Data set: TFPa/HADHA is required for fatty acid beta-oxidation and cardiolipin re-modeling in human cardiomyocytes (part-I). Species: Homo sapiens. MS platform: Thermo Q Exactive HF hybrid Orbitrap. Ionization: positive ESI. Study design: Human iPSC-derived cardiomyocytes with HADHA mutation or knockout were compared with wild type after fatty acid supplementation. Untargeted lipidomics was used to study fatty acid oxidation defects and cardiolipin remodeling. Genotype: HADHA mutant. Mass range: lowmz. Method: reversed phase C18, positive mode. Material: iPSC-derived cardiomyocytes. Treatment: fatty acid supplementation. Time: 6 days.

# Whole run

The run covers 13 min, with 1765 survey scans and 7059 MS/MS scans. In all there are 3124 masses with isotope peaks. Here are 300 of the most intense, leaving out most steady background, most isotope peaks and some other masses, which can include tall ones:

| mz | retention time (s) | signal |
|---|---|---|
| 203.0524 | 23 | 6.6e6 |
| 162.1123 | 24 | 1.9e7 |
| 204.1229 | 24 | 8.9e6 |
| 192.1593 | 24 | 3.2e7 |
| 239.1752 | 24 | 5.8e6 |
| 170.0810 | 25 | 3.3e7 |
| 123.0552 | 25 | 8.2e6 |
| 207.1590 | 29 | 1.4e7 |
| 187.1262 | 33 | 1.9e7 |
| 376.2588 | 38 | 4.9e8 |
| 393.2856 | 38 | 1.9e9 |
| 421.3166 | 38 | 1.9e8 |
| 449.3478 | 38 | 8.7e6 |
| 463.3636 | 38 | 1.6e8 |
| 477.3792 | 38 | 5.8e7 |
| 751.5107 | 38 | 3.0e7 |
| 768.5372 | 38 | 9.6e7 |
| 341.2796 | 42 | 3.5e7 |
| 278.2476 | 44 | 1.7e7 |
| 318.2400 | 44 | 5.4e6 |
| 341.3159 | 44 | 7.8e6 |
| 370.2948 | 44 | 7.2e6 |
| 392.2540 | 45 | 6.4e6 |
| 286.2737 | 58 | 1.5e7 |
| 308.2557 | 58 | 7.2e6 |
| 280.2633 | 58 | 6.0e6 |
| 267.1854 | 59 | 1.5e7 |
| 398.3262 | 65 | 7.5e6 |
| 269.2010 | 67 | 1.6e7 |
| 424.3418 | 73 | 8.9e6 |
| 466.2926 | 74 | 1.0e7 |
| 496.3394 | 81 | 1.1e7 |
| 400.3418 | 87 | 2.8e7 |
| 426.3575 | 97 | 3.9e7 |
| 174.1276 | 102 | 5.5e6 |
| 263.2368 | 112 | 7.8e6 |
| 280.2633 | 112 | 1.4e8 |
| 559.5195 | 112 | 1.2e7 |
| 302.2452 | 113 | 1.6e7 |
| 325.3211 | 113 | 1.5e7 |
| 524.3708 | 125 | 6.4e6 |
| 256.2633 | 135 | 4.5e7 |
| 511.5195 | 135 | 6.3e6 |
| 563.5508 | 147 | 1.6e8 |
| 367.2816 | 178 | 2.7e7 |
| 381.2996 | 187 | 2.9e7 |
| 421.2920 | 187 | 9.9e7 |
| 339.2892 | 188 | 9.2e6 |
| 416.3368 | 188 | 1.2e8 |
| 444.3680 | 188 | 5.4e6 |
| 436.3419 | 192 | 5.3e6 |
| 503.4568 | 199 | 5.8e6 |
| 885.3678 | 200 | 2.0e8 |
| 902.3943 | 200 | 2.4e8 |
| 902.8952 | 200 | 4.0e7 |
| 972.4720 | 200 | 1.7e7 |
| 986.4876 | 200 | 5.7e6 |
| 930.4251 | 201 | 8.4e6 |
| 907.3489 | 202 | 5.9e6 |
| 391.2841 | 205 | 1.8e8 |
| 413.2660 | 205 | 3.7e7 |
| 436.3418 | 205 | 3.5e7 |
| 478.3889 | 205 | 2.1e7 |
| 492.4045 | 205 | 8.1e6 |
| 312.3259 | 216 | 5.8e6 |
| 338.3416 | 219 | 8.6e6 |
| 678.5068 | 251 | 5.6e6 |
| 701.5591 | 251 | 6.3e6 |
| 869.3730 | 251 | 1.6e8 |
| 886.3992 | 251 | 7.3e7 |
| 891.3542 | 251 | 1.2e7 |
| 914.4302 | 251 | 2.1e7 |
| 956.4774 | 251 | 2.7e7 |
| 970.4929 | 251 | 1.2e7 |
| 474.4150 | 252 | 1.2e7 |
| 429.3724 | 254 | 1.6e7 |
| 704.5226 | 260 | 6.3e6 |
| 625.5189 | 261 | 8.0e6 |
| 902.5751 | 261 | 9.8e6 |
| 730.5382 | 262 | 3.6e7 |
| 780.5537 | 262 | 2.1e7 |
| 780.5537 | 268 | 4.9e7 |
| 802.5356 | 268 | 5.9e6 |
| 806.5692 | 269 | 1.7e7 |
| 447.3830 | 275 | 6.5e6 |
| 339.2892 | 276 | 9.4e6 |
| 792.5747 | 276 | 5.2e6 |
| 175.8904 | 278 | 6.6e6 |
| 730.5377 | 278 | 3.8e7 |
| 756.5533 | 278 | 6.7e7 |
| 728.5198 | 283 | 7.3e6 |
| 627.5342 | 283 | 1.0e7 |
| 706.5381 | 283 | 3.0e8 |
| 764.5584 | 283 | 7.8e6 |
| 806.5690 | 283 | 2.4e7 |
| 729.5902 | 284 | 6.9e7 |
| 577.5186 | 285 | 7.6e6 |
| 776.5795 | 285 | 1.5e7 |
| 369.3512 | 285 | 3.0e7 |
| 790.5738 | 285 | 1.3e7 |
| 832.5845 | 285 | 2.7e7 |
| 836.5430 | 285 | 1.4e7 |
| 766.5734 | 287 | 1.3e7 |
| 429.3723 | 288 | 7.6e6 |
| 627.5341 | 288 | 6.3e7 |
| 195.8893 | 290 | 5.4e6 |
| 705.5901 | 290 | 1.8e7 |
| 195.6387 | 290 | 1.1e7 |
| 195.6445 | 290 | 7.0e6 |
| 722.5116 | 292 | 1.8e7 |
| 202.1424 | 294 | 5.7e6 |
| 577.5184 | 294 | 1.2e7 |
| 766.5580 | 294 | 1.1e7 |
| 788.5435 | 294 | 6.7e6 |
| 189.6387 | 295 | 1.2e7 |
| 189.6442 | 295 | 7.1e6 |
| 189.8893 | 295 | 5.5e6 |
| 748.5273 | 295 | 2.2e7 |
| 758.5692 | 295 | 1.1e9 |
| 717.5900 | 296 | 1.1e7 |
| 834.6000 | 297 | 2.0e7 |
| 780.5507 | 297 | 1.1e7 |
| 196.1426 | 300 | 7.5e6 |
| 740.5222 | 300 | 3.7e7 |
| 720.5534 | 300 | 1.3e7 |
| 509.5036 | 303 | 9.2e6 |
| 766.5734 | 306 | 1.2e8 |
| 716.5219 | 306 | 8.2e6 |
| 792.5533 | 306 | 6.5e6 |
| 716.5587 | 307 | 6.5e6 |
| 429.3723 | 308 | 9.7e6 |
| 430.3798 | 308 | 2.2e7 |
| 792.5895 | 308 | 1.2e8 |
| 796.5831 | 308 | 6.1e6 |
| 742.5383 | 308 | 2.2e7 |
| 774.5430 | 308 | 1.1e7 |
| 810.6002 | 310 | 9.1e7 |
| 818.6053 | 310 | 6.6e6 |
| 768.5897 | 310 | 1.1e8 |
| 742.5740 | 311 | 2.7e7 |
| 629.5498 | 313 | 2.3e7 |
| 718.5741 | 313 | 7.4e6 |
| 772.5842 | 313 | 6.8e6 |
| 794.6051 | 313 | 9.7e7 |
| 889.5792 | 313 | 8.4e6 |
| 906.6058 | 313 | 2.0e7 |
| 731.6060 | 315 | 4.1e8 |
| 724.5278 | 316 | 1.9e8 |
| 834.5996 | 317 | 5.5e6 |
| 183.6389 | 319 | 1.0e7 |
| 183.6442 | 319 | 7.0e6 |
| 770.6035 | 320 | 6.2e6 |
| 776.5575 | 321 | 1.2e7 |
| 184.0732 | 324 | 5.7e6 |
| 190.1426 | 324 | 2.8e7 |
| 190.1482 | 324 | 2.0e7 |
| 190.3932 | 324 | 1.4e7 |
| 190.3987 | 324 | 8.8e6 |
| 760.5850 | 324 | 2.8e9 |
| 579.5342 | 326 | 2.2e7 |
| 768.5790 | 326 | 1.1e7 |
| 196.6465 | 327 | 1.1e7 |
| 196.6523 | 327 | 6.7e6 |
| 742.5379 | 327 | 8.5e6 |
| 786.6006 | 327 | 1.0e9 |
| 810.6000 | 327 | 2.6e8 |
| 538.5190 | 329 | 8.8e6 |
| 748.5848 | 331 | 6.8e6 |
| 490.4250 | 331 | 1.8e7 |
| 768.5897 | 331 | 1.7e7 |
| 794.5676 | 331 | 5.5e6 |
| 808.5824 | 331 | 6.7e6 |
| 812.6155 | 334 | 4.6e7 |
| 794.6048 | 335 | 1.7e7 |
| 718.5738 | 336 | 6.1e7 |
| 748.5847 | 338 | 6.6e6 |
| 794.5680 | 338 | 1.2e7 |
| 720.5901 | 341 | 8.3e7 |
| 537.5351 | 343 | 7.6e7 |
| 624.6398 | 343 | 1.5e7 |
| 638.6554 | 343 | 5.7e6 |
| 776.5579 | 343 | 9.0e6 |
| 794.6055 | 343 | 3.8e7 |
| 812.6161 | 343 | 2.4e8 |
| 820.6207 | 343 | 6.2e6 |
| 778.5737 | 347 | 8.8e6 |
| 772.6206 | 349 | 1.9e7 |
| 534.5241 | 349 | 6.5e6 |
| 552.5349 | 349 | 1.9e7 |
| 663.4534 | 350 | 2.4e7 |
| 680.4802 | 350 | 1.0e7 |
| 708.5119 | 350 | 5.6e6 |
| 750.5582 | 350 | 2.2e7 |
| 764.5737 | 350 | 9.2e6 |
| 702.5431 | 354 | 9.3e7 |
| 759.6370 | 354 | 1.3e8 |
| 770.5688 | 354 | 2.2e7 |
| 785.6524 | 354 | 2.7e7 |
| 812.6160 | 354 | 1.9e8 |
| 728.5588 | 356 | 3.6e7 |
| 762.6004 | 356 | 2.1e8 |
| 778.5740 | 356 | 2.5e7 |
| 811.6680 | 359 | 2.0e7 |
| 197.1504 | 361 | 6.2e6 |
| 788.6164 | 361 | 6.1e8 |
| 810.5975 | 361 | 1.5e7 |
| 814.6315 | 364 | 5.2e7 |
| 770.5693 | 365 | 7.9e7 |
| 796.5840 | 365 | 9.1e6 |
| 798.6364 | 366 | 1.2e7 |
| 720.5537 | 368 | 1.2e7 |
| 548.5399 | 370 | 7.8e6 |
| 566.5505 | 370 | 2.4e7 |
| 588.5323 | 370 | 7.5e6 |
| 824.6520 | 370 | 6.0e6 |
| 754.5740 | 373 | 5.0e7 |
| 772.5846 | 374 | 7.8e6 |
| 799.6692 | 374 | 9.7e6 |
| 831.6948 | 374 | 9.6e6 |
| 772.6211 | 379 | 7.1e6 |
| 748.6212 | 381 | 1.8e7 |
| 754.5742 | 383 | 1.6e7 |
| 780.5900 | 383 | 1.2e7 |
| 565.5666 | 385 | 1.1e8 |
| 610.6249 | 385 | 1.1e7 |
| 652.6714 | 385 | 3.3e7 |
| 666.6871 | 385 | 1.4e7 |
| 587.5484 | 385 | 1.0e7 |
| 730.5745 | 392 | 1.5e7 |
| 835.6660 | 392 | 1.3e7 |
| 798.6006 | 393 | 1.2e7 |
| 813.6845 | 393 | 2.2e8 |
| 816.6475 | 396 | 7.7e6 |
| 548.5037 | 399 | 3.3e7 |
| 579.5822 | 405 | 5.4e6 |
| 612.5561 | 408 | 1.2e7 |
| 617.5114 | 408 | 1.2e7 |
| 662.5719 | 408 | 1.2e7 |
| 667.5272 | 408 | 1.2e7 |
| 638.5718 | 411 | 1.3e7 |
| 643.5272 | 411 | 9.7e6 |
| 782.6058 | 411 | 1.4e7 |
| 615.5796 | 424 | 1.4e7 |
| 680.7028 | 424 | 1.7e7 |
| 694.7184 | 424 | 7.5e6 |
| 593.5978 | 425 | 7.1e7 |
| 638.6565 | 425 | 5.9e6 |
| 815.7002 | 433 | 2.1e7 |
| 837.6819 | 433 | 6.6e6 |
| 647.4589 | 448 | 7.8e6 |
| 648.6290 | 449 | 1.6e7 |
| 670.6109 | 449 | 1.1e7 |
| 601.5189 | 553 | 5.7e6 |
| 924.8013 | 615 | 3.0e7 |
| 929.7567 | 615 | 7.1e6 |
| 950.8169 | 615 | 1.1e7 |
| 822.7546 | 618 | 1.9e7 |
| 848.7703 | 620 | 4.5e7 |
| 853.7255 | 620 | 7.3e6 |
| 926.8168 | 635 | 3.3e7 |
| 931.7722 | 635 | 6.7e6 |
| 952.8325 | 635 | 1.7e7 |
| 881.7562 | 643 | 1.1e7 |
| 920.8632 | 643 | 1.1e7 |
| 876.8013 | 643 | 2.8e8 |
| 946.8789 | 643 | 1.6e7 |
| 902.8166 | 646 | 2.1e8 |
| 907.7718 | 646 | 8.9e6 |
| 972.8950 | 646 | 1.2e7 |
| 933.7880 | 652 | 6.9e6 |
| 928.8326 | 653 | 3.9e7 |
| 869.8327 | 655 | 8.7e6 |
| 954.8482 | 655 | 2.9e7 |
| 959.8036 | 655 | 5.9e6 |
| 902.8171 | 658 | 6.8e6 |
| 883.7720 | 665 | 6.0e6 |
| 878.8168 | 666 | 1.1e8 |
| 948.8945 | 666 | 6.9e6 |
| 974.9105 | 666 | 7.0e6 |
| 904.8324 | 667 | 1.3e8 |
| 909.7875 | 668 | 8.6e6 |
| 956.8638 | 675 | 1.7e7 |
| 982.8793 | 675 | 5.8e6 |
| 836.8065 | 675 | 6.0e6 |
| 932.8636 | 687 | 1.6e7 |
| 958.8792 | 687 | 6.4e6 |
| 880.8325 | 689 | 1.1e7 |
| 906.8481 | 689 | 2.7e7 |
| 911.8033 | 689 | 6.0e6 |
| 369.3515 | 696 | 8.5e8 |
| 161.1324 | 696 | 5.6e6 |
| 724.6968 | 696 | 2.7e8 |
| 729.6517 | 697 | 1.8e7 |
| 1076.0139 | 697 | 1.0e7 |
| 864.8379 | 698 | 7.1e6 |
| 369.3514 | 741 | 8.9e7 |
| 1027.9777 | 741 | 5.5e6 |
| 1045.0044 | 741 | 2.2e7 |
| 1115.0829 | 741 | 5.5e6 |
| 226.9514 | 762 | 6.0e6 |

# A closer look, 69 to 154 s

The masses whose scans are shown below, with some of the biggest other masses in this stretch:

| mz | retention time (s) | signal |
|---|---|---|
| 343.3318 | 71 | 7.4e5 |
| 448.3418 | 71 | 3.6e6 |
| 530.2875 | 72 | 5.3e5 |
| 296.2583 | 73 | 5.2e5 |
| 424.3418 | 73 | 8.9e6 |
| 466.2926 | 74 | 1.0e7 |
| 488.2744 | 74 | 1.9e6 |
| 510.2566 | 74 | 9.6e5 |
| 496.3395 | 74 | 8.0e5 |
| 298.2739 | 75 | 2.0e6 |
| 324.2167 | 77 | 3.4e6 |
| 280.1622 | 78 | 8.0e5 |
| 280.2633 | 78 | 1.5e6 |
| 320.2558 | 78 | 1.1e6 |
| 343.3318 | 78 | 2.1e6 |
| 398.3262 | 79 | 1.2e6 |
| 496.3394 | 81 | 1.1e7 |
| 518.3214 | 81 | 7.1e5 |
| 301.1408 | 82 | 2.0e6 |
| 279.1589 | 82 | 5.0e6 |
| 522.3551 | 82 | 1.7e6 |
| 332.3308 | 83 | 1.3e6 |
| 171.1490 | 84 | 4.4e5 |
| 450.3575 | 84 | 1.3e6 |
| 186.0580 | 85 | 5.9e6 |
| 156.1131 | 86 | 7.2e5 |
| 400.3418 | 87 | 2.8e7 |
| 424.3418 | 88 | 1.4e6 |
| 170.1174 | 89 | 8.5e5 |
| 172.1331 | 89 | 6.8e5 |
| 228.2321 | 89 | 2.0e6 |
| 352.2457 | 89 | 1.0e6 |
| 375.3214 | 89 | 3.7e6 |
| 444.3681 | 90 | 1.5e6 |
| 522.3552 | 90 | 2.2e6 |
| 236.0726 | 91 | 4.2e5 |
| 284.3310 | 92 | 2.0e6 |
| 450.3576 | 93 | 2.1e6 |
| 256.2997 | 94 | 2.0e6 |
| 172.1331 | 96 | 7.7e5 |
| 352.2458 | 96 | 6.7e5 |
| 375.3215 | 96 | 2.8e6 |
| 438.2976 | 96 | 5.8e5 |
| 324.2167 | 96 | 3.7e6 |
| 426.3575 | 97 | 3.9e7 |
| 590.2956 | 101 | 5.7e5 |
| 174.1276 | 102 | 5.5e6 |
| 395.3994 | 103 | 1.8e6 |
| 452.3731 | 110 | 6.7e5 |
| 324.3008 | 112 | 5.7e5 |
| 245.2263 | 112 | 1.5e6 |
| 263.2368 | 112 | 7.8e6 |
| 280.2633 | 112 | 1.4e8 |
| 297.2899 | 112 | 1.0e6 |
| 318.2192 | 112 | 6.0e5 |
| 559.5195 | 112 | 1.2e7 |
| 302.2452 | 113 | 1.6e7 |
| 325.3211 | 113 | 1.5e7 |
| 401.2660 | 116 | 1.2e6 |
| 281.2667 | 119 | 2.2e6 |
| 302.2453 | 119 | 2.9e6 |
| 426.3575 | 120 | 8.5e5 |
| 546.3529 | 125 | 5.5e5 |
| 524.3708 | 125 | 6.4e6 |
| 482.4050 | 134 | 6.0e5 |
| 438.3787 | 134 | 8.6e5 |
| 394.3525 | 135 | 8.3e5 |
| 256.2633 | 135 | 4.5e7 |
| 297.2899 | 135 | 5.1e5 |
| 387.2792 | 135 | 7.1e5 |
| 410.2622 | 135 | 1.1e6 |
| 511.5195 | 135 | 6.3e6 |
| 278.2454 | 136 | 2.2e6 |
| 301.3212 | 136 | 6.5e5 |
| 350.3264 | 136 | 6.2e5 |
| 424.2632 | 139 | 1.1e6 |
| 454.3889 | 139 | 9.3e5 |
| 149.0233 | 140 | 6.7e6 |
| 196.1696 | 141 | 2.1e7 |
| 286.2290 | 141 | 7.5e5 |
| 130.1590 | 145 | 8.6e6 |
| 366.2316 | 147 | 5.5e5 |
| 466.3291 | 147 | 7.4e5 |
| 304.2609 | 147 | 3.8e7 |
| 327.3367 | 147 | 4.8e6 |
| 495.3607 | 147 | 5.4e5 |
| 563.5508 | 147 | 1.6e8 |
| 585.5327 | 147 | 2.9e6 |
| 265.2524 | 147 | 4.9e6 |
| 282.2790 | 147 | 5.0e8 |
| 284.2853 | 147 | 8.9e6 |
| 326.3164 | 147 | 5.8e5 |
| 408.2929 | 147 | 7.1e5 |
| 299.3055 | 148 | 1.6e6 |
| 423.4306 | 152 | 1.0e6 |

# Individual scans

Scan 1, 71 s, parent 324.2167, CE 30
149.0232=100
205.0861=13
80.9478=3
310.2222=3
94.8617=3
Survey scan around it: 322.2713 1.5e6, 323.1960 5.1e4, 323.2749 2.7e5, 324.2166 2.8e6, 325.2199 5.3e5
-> Ion C18H30NO4+, likely [M+NH4]+ of C18H26O4; structure open. Likely class: Benzene and substituted derivatives.
Ranked candidates for C18H26O4 [M+NH4]+: 0.12 1-O-butyl 2-O-hexyl benzene-1,2-dicarboxylate, CCCCCCOC(=O)c1ccccc1C(=O)OCCCC; 0.88 none of these
Peak formulas, by exact mass: 149.0232 = C8H5O3+

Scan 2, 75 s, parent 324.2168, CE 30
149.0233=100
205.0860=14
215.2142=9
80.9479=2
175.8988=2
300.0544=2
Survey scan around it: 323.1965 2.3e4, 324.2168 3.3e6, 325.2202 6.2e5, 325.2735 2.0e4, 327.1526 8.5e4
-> Ion C18H30NO4+, likely [M+NH4]+ of C18H26O4; structure open.
Ranked candidates for C18H26O4 [M+NH4]+: 0.12 1-O-butyl 2-O-hexyl benzene-1,2-dicarboxylate, CCCCCCOC(=O)c1ccccc1C(=O)OCCCC; 0.88 none of these
Peak formulas, by exact mass: 149.0233 = C8H5O3+

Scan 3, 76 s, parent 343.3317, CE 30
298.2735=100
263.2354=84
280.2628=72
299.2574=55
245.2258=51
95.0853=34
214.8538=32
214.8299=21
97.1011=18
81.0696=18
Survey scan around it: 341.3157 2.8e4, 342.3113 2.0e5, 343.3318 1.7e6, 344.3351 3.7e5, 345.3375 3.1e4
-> Best ion formula, uncertain: C20H43N2O2+. This scan alone may not settle the call.
Peak formulas, by exact mass: 81.0696 = C6H9+; 95.0853 = C7H11+; 97.1011 = C7H13+; 280.2628 = C18H34NO+; 298.2735 = C18H36NO2+ (loss of C2H7N)

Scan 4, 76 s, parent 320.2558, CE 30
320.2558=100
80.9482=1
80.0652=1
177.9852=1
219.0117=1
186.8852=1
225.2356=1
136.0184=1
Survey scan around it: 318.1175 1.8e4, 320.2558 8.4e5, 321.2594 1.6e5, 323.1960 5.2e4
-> Composition C18H35NNaO2+; not identified further. This ion alone may not settle the call.

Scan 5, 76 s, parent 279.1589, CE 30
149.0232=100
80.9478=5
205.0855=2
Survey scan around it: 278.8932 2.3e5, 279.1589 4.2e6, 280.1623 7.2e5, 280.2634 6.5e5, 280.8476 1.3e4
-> Ion C16H23O4+, likely [M+H]+ of C16H22O4; structure open.
Ranked candidates for C16H22O4 [M+H]+: 0.38 Dibutyl phthalate, CCCCOC(=O)c1ccccc1C(=O)OCCCC; 0.62 none of these
Peak formulas, by exact mass: 149.0232 = C8H5O3+

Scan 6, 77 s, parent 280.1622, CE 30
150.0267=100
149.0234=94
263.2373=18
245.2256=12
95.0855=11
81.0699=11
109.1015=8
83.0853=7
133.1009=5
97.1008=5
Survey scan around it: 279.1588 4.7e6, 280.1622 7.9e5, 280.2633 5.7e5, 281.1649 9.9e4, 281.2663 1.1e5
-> Composition C16H23O4+; not identified further. What was isolated is the M+1 isotope of that ion.

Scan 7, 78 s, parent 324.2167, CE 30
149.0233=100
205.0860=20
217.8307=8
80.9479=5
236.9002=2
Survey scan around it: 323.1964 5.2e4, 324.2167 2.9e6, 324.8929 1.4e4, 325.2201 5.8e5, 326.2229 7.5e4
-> Ion C18H30NO4+, likely [M+NH4]+ of C18H26O4; structure open.
Ranked candidates for C18H26O4 [M+NH4]+: 0.12 1-O-butyl 2-O-hexyl benzene-1,2-dicarboxylate, CCCCCCOC(=O)c1ccccc1C(=O)OCCCC; 0.88 none of these
Peak formulas, by exact mass: 149.0233 = C8H5O3+

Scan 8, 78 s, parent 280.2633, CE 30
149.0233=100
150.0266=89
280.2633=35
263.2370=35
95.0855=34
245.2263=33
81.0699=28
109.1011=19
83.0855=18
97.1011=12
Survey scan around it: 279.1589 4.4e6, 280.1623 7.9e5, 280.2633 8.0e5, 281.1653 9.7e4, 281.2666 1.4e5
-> Comes out with scan 3, whose fragments include this mass, so it may be a piece formed before the scan. Going by this scan only: Best ion formula, uncertain: C18H34NO+.
Peak formulas, by exact mass: 81.0699 = C6H9+; 83.0855 = C6H11+; 95.0855 = C7H11+; 97.1011 = C7H13+; 109.1011 = C8H13+; 245.2263 = C18H29+ (loss of H2O + NH3); 263.2370 = C18H31O+ (loss of NH3); 280.2633 = precursor

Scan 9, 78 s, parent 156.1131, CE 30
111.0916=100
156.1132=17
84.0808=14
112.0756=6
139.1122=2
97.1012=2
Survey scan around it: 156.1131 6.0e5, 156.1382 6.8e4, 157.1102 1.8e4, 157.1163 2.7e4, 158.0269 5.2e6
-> Ion C7H14N3O+, likely [M+H]+ of C7H13N3O; structure open.
Peak formulas, by exact mass: 84.0808 = C5H10N+ (loss of C2H4N2O); 111.0916 = C6H11N2+ (loss of CH3NO); 112.0756 = C6H10NO+ (loss of CH4N2); 156.1132 = precursor

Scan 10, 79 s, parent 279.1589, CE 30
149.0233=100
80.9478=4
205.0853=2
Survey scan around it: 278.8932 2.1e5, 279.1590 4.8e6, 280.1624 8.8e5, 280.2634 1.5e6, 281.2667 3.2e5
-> Tentatively Dibutyl phthalate, CCCCOC(=O)c1ccccc1C(=O)OCCCC or a related isomer (C16H22O4, [M+H]+). Likely class: Benzene and substituted derivatives.
Ranked candidates for C16H22O4 [M+H]+: 0.38 Dibutyl phthalate, CCCCOC(=O)c1ccccc1C(=O)OCCCC; 0.04 Diisobutyl phthalate, CC(C)COC(=O)c1ccccc1C(=O)OCC(C)C; 0.03 Octyl hydrogen phthalate, CCCCCCCCOC(=O)c1ccccc1C(=O)O; 0.55 none of these
Peak formulas, by exact mass: 149.0233 = C8H5O3+

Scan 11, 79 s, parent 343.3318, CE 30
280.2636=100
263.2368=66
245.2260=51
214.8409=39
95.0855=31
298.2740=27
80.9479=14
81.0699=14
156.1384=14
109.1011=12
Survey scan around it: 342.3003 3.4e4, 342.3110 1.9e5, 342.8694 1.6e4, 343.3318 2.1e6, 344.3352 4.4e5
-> Best ion formula, uncertain: C20H43N2O2+. This scan alone may not settle the call.
Peak formulas, by exact mass: 81.0699 = C6H9+; 95.0855 = C7H11+; 109.1011 = C8H13+; 156.1384 = C9H18NO+; 280.2636 = C18H34NO+; 298.2740 = C18H36NO2+ (loss of C2H7N)

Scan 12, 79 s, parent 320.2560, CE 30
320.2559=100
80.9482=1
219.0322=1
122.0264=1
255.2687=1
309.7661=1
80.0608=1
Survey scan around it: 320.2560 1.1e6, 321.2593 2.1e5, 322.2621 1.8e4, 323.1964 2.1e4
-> Composition C18H35NNaO2+; not identified further. This ion alone may not settle the call.

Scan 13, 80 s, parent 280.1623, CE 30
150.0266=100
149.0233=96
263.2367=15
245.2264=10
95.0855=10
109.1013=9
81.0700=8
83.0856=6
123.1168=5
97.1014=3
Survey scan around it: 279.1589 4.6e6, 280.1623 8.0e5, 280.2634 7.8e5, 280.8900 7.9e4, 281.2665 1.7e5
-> Composition C16H23O4+; not identified further. What was isolated is the M+1 isotope of that ion.

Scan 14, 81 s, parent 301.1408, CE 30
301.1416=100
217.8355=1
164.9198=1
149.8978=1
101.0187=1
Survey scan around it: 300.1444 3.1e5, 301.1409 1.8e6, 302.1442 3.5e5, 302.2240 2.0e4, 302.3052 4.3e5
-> Composition C16H22NaO4+; not identified further. This ion alone may not settle the call.

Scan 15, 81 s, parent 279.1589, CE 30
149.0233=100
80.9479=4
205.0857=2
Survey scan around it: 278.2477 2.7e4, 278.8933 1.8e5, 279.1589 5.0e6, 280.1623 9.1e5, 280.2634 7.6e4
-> Ion C16H23O4+, likely [M+H]+ of C16H22O4; structure open.
Ranked candidates for C16H22O4 [M+H]+: 0.38 Dibutyl phthalate, CCCCOC(=O)c1ccccc1C(=O)OCCCC; 0.62 none of these
Peak formulas, by exact mass: 149.0233 = C8H5O3+

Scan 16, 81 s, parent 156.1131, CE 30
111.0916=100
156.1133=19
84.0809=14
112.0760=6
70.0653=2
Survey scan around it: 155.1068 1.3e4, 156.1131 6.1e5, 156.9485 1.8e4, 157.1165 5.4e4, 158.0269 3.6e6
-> Ion C7H14N3O+, likely [M+H]+ of C7H13N3O; structure open.
Peak formulas, by exact mass: 84.0809 = C5H10N+ (loss of C2H4N2O); 111.0916 = C6H11N2+ (loss of CH3NO); 112.0760 = C6H10NO+ (loss of CH4N2); 156.1133 = precursor

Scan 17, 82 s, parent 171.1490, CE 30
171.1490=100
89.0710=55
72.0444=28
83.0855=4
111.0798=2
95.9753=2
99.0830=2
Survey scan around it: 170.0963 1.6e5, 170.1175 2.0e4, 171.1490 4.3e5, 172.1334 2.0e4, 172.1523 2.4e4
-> Ion C9H19N2O+, likely [M+H]+ of C9H18N2O; structure open.
Ranked candidates for C9H18N2O [M+H]+: 0.23 3-Cyclohexyl-1,1-dimethylurea, CN(C)C(=O)NC1CCCCC1; 0.77 none of these
Peak formulas, by exact mass: 72.0444 = C3H6NO+ (loss of C6H13N); 83.0855 = C6H11+ (loss of C3H8N2O); 89.0710 = C3H9N2O+ (loss of C6H10); 171.1490 = precursor

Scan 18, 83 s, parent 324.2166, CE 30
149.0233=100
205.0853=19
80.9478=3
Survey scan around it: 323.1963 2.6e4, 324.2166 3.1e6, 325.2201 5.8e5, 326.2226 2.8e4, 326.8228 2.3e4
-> Ion C18H30NO4+, likely [M+NH4]+ of C18H26O4; structure open.
Ranked candidates for C18H26O4 [M+NH4]+: 0.12 1-O-butyl 2-O-hexyl benzene-1,2-dicarboxylate, CCCCCCOC(=O)c1ccccc1C(=O)OCCCC; 0.88 none of these
Peak formulas, by exact mass: 149.0233 = C8H5O3+

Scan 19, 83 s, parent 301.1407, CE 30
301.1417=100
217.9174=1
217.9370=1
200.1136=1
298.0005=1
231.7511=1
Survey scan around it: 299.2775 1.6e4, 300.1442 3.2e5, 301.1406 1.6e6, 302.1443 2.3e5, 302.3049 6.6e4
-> Composition C16H22NaO4+; not identified further. This ion alone may not settle the call.

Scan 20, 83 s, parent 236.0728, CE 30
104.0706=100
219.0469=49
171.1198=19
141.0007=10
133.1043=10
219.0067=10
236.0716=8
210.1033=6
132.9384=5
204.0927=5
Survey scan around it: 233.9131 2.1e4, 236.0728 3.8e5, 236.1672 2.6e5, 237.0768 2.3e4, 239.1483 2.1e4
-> Mass differences fit NH3 to 219.0469. Fragments with one fitting formula: 104.0706 C4H10NO2+. No confident formula. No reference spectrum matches.

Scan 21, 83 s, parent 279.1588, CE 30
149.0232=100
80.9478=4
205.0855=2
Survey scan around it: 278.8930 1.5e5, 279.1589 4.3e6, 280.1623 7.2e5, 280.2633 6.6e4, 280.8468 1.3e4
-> Ion C16H23O4+, likely [M+H]+ of C16H22O4; structure open.
Ranked candidates for C16H22O4 [M+H]+: 0.38 Dibutyl phthalate, CCCCOC(=O)c1ccccc1C(=O)OCCCC; 0.04 Diisobutyl phthalate, CC(C)COC(=O)c1ccccc1C(=O)OCC(C)C; 0.04 Octyl hydrogen phthalate, CCCCCCCCOC(=O)c1ccccc1C(=O)O; 0.54 none of these
Peak formulas, by exact mass: 149.0232 = C8H5O3+

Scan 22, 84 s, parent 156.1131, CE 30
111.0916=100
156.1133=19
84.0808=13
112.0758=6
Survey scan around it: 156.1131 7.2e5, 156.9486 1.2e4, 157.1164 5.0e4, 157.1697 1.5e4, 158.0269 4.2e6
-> Ion C7H14N3O+, likely [M+H]+ of C7H13N3O; structure open.
Peak formulas, by exact mass: 84.0808 = C5H10N+ (loss of C2H4N2O); 111.0916 = C6H11N2+ (loss of CH3NO); 112.0758 = C6H10NO+ (loss of CH4N2); 156.1133 = precursor

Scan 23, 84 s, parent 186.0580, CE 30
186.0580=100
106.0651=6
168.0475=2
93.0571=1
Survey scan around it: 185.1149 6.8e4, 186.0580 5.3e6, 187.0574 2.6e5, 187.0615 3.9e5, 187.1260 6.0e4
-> Best ion formula, uncertain: C8H12NO2S+. The call may need more than this one scan.
Peak formulas, by exact mass: 93.0571 = C6H7N+•; 106.0651 = C7H8N+ (loss of CH4O2S); 168.0475 = C8H10NOS+ (loss of H2O); 186.0580 = precursor

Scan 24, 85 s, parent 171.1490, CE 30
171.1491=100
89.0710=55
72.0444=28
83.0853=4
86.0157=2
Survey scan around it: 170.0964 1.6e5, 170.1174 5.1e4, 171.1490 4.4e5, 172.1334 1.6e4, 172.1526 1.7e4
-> Ion C9H19N2O+, likely [M+H]+ of C9H18N2O; structure open.
Ranked candidates for C9H18N2O [M+H]+: 0.23 3-Cyclohexyl-1,1-dimethylurea, CN(C)C(=O)NC1CCCCC1; 0.77 none of these
Peak formulas, by exact mass: 72.0444 = C3H6NO+ (loss of C6H13N); 83.0853 = C6H11+ (loss of C3H8N2O); 89.0710 = C3H9N2O+ (loss of C6H10); 171.1491 = precursor

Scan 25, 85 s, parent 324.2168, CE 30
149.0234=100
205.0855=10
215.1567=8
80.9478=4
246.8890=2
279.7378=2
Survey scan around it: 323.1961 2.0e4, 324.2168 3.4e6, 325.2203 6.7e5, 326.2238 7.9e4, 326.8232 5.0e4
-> Ion C18H30NO4+, likely [M+NH4]+ of C18H26O4; structure open.
Ranked candidates for C18H26O4 [M+NH4]+: 0.12 1-O-butyl 2-O-hexyl benzene-1,2-dicarboxylate, CCCCCCOC(=O)c1ccccc1C(=O)OCCCC; 0.88 none of these
Peak formulas, by exact mass: 149.0234 = C8H5O3+

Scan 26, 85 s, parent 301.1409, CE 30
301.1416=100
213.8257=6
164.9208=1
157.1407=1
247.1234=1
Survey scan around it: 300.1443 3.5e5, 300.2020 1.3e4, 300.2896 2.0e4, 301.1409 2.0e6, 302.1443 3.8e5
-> Composition C16H22NaO4+; not identified further. This ion alone may not settle the call.

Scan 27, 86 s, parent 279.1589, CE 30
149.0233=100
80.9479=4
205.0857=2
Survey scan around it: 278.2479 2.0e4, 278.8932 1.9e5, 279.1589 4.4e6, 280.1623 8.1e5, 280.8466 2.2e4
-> Ion C16H23O4+, likely [M+H]+ of C16H22O4; structure open.
Ranked candidates for C16H22O4 [M+H]+: 0.38 Dibutyl phthalate, CCCCOC(=O)c1ccccc1C(=O)OCCCC; 0.03 Octyl hydrogen phthalate, CCCCCCCCOC(=O)c1ccccc1C(=O)O; 0.59 none of these
Peak formulas, by exact mass: 149.0233 = C8H5O3+

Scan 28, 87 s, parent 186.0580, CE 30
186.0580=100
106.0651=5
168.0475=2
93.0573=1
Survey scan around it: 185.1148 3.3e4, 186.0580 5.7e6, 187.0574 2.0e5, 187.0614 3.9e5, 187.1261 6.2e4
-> Best ion formula, uncertain: C8H12NO2S+. The call may need more than this one scan.
Peak formulas, by exact mass: 93.0573 = C6H7N+•; 106.0651 = C7H8N+ (loss of CH4O2S); 168.0475 = C8H10NOS+ (loss of H2O); 186.0580 = precursor

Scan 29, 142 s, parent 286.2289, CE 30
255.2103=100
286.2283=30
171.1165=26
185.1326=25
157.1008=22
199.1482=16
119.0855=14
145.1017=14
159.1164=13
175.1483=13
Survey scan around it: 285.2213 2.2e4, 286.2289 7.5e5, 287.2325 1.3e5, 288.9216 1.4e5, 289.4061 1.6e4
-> Fragments with one fitting formula: 171.1165 C13H15+, 159.1164 C12H15+, 157.1008 C12H13+, 119.0855 C9H11+. No confident formula. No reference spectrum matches.

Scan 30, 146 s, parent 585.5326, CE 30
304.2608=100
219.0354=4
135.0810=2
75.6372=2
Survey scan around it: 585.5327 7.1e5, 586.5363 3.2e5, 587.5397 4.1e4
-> Composition C36H70N2NaO2+; not identified further. This ion alone may not settle the call.
Peak formulas, by exact mass: 304.2608 = C18H35NNaO+

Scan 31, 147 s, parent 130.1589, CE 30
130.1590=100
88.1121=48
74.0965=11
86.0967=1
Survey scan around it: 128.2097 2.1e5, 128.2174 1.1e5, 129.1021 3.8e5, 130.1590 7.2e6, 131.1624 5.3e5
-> Composition C8H20N+; not identified further.
Peak formulas, by exact mass: 74.0965 = C4H12N+ (loss of C4H8); 88.1121 = C5H14N+ (loss of C3H6); 130.1590 = precursor

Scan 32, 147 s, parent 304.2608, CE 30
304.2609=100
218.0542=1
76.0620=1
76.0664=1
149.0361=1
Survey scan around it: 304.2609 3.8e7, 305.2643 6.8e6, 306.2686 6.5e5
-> Composition C18H35NNaO+; not identified further. This ion alone may not settle the call.

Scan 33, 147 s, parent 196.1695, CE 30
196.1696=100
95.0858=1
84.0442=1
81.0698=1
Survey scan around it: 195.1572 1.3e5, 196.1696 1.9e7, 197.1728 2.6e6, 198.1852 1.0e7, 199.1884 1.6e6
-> Composition C12H22NO+; not identified further.
Peak formulas, by exact mass: 81.0698 = C6H9+; 84.0442 = C4H6NO+; 95.0858 = C7H11+; 196.1696 = precursor

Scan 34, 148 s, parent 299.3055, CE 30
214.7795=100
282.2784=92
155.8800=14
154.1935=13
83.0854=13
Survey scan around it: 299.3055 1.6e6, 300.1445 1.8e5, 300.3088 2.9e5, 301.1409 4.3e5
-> Comes out with scan 32, and together they fit one molecule, C18H35NO, as [M+Na]+ there and [M+NH4]+ here. So this ion is probably C18H39N2O+.

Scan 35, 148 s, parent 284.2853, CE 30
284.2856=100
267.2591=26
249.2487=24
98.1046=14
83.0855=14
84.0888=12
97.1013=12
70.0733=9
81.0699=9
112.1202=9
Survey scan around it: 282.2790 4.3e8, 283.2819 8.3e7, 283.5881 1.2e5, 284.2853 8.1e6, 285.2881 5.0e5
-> Mass differences fit NH3 to 267.2591, H2O + NH3 to 249.2487. Fragments with one fitting formula: 83.0855 C6H11+, 81.0699 C6H9+. No confident formula. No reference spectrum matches.

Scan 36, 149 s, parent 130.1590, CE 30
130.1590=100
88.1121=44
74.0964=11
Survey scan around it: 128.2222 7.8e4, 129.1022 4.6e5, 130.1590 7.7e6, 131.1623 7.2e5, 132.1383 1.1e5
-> Composition C8H20N+; not identified further.
Peak formulas, by exact mass: 74.0964 = C4H12N+ (loss of C4H8); 88.1121 = C5H14N+ (loss of C3H6); 130.1590 = precursor

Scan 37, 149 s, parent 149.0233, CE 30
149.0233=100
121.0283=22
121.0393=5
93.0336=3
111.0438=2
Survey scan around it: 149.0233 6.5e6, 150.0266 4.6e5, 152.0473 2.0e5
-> Composition C8H5O3+; not identified further.
Peak formulas, by exact mass: 93.0336 = C6H5O+ (loss of C2O2); 121.0283 = C7H5O2+ (loss of CO); 149.0233 = precursor

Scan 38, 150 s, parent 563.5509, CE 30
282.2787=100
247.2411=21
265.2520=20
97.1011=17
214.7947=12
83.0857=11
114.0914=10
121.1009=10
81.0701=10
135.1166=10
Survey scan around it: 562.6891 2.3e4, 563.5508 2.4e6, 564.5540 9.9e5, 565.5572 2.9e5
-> Elutes with scan 32, and together they fit one molecule, C18H35NO, as [M+Na]+ there and [2M+H]+ here. That would make the ion C36H71N2O2+.
Peak formulas, by exact mass: 81.0701 = C6H9+; 83.0857 = C6H11+; 97.1011 = C7H13+; 114.0914 = C6H12NO+; 121.1009 = C9H13+; 135.1166 = C10H15+; 247.2411 = C18H31+; 265.2520 = C18H33O+; 282.2787 = C18H36NO+

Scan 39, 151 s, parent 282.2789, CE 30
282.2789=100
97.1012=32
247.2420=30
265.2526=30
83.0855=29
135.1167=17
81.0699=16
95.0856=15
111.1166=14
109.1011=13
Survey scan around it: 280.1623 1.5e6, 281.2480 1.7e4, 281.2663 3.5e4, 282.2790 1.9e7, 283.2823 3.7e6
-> Elutes with scan 34, and the two masses fit one molecule, C18H38N2O, as [M+H]+ there and [M+H-NH3]+ here. So this ion is probably C18H36NO+.
Peak formulas, by exact mass: 81.0699 = C6H9+; 83.0855 = C6H11+; 95.0856 = C7H11+; 97.1012 = C7H13+; 109.1011 = C8H13+; 111.1166 = C8H15+; 135.1167 = C10H15+; 247.2420 = C18H31+ (loss of H2O + NH3); 265.2526 = C18H33O+ (loss of NH3); 282.2789 = precursor

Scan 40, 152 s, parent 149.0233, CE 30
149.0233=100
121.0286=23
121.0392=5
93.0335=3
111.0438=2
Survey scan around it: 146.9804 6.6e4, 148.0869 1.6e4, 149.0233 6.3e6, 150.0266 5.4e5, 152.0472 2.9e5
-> Composition C8H5O3+; not identified further.
Peak formulas, by exact mass: 93.0335 = C6H5O+ (loss of C2O2); 121.0286 = C7H5O2+ (loss of CO); 149.0233 = precursor

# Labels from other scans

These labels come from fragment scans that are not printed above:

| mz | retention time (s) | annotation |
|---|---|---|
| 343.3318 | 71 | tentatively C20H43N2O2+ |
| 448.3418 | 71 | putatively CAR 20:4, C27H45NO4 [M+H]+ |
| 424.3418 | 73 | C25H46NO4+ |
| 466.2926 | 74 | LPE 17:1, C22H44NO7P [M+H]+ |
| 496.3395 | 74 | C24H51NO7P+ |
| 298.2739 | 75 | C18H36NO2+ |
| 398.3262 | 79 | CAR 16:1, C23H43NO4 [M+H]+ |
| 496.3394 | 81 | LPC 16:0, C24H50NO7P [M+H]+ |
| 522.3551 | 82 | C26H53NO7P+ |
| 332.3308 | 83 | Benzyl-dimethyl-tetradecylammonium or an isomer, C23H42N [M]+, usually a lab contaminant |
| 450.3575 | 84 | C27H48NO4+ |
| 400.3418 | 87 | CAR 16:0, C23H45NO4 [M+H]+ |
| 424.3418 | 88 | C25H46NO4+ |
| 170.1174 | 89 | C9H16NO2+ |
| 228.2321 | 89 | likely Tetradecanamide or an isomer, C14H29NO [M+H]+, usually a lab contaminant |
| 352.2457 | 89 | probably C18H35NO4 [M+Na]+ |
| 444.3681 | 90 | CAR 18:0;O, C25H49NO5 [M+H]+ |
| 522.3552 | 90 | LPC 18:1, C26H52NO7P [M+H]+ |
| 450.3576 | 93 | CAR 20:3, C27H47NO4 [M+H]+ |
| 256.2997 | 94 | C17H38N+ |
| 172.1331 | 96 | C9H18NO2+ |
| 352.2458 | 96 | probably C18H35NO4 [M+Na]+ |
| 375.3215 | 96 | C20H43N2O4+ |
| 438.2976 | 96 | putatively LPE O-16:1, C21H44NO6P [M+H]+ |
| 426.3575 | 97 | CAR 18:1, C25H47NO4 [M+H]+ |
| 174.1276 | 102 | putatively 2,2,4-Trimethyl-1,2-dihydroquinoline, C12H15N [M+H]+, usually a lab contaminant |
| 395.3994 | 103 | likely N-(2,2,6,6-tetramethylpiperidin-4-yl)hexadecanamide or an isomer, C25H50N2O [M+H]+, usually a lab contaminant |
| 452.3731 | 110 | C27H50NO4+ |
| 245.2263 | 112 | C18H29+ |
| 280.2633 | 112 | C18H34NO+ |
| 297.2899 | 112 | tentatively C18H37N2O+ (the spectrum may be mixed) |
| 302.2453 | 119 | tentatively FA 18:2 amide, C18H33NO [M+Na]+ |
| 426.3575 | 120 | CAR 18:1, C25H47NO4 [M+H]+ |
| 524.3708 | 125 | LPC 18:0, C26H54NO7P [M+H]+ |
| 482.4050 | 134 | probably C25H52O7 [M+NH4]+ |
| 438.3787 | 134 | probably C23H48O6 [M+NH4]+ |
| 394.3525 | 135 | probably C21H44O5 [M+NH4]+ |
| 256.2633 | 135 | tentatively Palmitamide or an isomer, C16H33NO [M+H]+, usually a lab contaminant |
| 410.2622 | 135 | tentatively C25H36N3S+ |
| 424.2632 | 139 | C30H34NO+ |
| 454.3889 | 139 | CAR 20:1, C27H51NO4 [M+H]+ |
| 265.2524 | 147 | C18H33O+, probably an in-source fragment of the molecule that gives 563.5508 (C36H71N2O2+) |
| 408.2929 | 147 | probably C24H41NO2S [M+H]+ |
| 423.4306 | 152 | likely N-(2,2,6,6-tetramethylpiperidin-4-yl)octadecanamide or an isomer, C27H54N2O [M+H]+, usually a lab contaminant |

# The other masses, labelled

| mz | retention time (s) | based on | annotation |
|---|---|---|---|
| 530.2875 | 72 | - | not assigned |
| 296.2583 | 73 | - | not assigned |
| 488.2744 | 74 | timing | probably [M+Na]+ of the molecule that gives 466.2926 (LPE 17:1) |
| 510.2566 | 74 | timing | probably [M+2Na-H]+ of the molecule that gives 466.2926 (LPE 17:1) |
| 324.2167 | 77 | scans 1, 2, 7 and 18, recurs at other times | probably C18H26O4 [M+NH4]+ (perhaps background, or a peak's tail) |
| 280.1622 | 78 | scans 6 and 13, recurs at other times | perhaps an isotope peak of C16H23O4+ (perhaps background, or a peak's tail) |
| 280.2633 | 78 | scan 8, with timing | C18H34NO+, probably an in-source fragment of the molecule that gives 343.3318 (tentatively C20H43N2O2+) |
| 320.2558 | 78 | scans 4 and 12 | probably C18H35NNaO2+ |
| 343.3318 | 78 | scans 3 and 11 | tentatively C20H43N2O2+ |
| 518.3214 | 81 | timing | probably [M+Na]+ of the molecule that gives 496.3394 (LPC 16:0) |
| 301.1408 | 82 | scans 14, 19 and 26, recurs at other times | probably C16H22NaO4+ (perhaps background, or a peak's tail) |
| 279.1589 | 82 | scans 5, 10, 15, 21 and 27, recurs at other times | tentatively Dibutyl phthalate or an isomer, C16H22O4 [M+H]+, usually a lab contaminant (perhaps background, or a peak's tail) |
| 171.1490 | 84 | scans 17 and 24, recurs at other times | probably C9H18N2O [M+H]+ (perhaps background, or a peak's tail) |
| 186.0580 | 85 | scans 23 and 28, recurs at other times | tentatively C8H12NO2S+ (perhaps background, or a peak's tail) |
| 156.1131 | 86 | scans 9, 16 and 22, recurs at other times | probably C7H13N3O [M+H]+ (perhaps background, or a peak's tail) |
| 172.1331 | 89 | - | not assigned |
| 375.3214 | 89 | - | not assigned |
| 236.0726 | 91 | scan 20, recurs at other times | not assigned (perhaps background, or a peak's tail) |
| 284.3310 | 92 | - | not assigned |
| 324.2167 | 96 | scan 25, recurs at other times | probably C18H26O4 [M+NH4]+ (perhaps background, or a peak's tail) |
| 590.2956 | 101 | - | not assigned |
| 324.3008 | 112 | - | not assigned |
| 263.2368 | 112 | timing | probably [M+H-NH3]+ of the molecule that gives 280.2633 (C18H33NO) |
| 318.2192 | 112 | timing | probably [M+K]+ of the molecule that gives 280.2633 (C18H33NO) |
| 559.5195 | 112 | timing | probably [2M+H]+ of the molecule that gives 280.2633 (C18H33NO) |
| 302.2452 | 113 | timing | probably [M+Na]+ of the molecule that gives 280.2633 (C18H33NO) |
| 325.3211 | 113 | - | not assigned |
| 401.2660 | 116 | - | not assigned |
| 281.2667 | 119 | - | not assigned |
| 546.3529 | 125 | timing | probably [M+Na]+ of the molecule that gives 524.3708 (LPC 18:0) |
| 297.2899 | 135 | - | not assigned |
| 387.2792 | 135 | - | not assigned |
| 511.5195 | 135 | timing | probably [2M+H]+ of the molecule that gives 256.2633 (tentatively Palmitamide or an isomer), usually a lab contaminant |
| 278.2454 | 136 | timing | probably [M+Na]+ of the molecule that gives 256.2633 (tentatively Palmitamide or an isomer), usually a lab contaminant |
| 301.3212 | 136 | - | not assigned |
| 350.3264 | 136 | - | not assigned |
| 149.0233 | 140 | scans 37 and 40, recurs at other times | C8H5O3+ (perhaps background, or a peak's tail) |
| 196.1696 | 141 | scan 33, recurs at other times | C12H22NO+ (perhaps background, or a peak's tail) |
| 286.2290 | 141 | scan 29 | not assigned |
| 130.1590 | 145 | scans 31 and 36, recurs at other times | C8H20N+ (perhaps background, or a peak's tail) |
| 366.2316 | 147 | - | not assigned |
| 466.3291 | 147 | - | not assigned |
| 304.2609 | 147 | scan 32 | probably C18H35NNaO+, which with 563.5508 and 585.5327 fits [M+Na]+ of C18H35NO |
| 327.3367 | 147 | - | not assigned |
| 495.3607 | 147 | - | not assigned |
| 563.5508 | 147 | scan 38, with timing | probably [2M+H]+ of the molecule that gives 304.2609 (C18H35NO) |
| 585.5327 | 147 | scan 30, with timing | probably [2M+Na]+ of the molecule that gives 304.2609 (C18H35NO) |
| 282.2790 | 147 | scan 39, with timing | probably [M+H-NH3]+ of the molecule that gives 299.3055 (C18H38N2O) |
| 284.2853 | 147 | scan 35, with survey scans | probably an isotope peak of 282.2790 |
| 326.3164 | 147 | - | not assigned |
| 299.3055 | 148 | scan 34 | probably C18H38N2O [M+H]+ (the spectrum may be mixed) |

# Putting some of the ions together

- At 74 s, 3 masses probably come from one molecule, LPE 17:1 (C22H44NO7P): 466.2926 [M+H]+, 488.2744 [M+Na]+ and 510.2566 [M+2Na-H]+.
- At 81 s, 2 masses probably come from one molecule, LPC 16:0 (C24H50NO7P): 496.3394 [M+H]+ and 518.3214 [M+Na]+.
- At 112 s, 5 masses probably come from one molecule, C18H33NO: 280.2633 [M+H]+, 302.2452 [M+Na]+, 318.2192 [M+K]+, 559.5195 [2M+H]+ and 263.2368 [M+H-NH3]+.
- At 125 s, 2 masses probably come from one molecule, LPC 18:0 (C26H54NO7P): 524.3708 [M+H]+ and 546.3529 [M+Na]+.
- At 135 s, 3 masses probably come from one molecule, tentatively Palmitamide or an isomer (C16H33NO), usually a lab contaminant: 256.2633 [M+H]+, 278.2454 [M+Na]+ and 511.5195 [2M+H]+.
- At 147 s, 3 masses probably come from one molecule, C18H35NO: 304.2609 [M+Na]+, 563.5508 [2M+H]+ and 585.5327 [2M+Na]+.
- At 148 s, 2 masses probably come from one molecule, C18H38N2O: 299.3055 [M+H]+ and 282.2790 [M+H-NH3]+.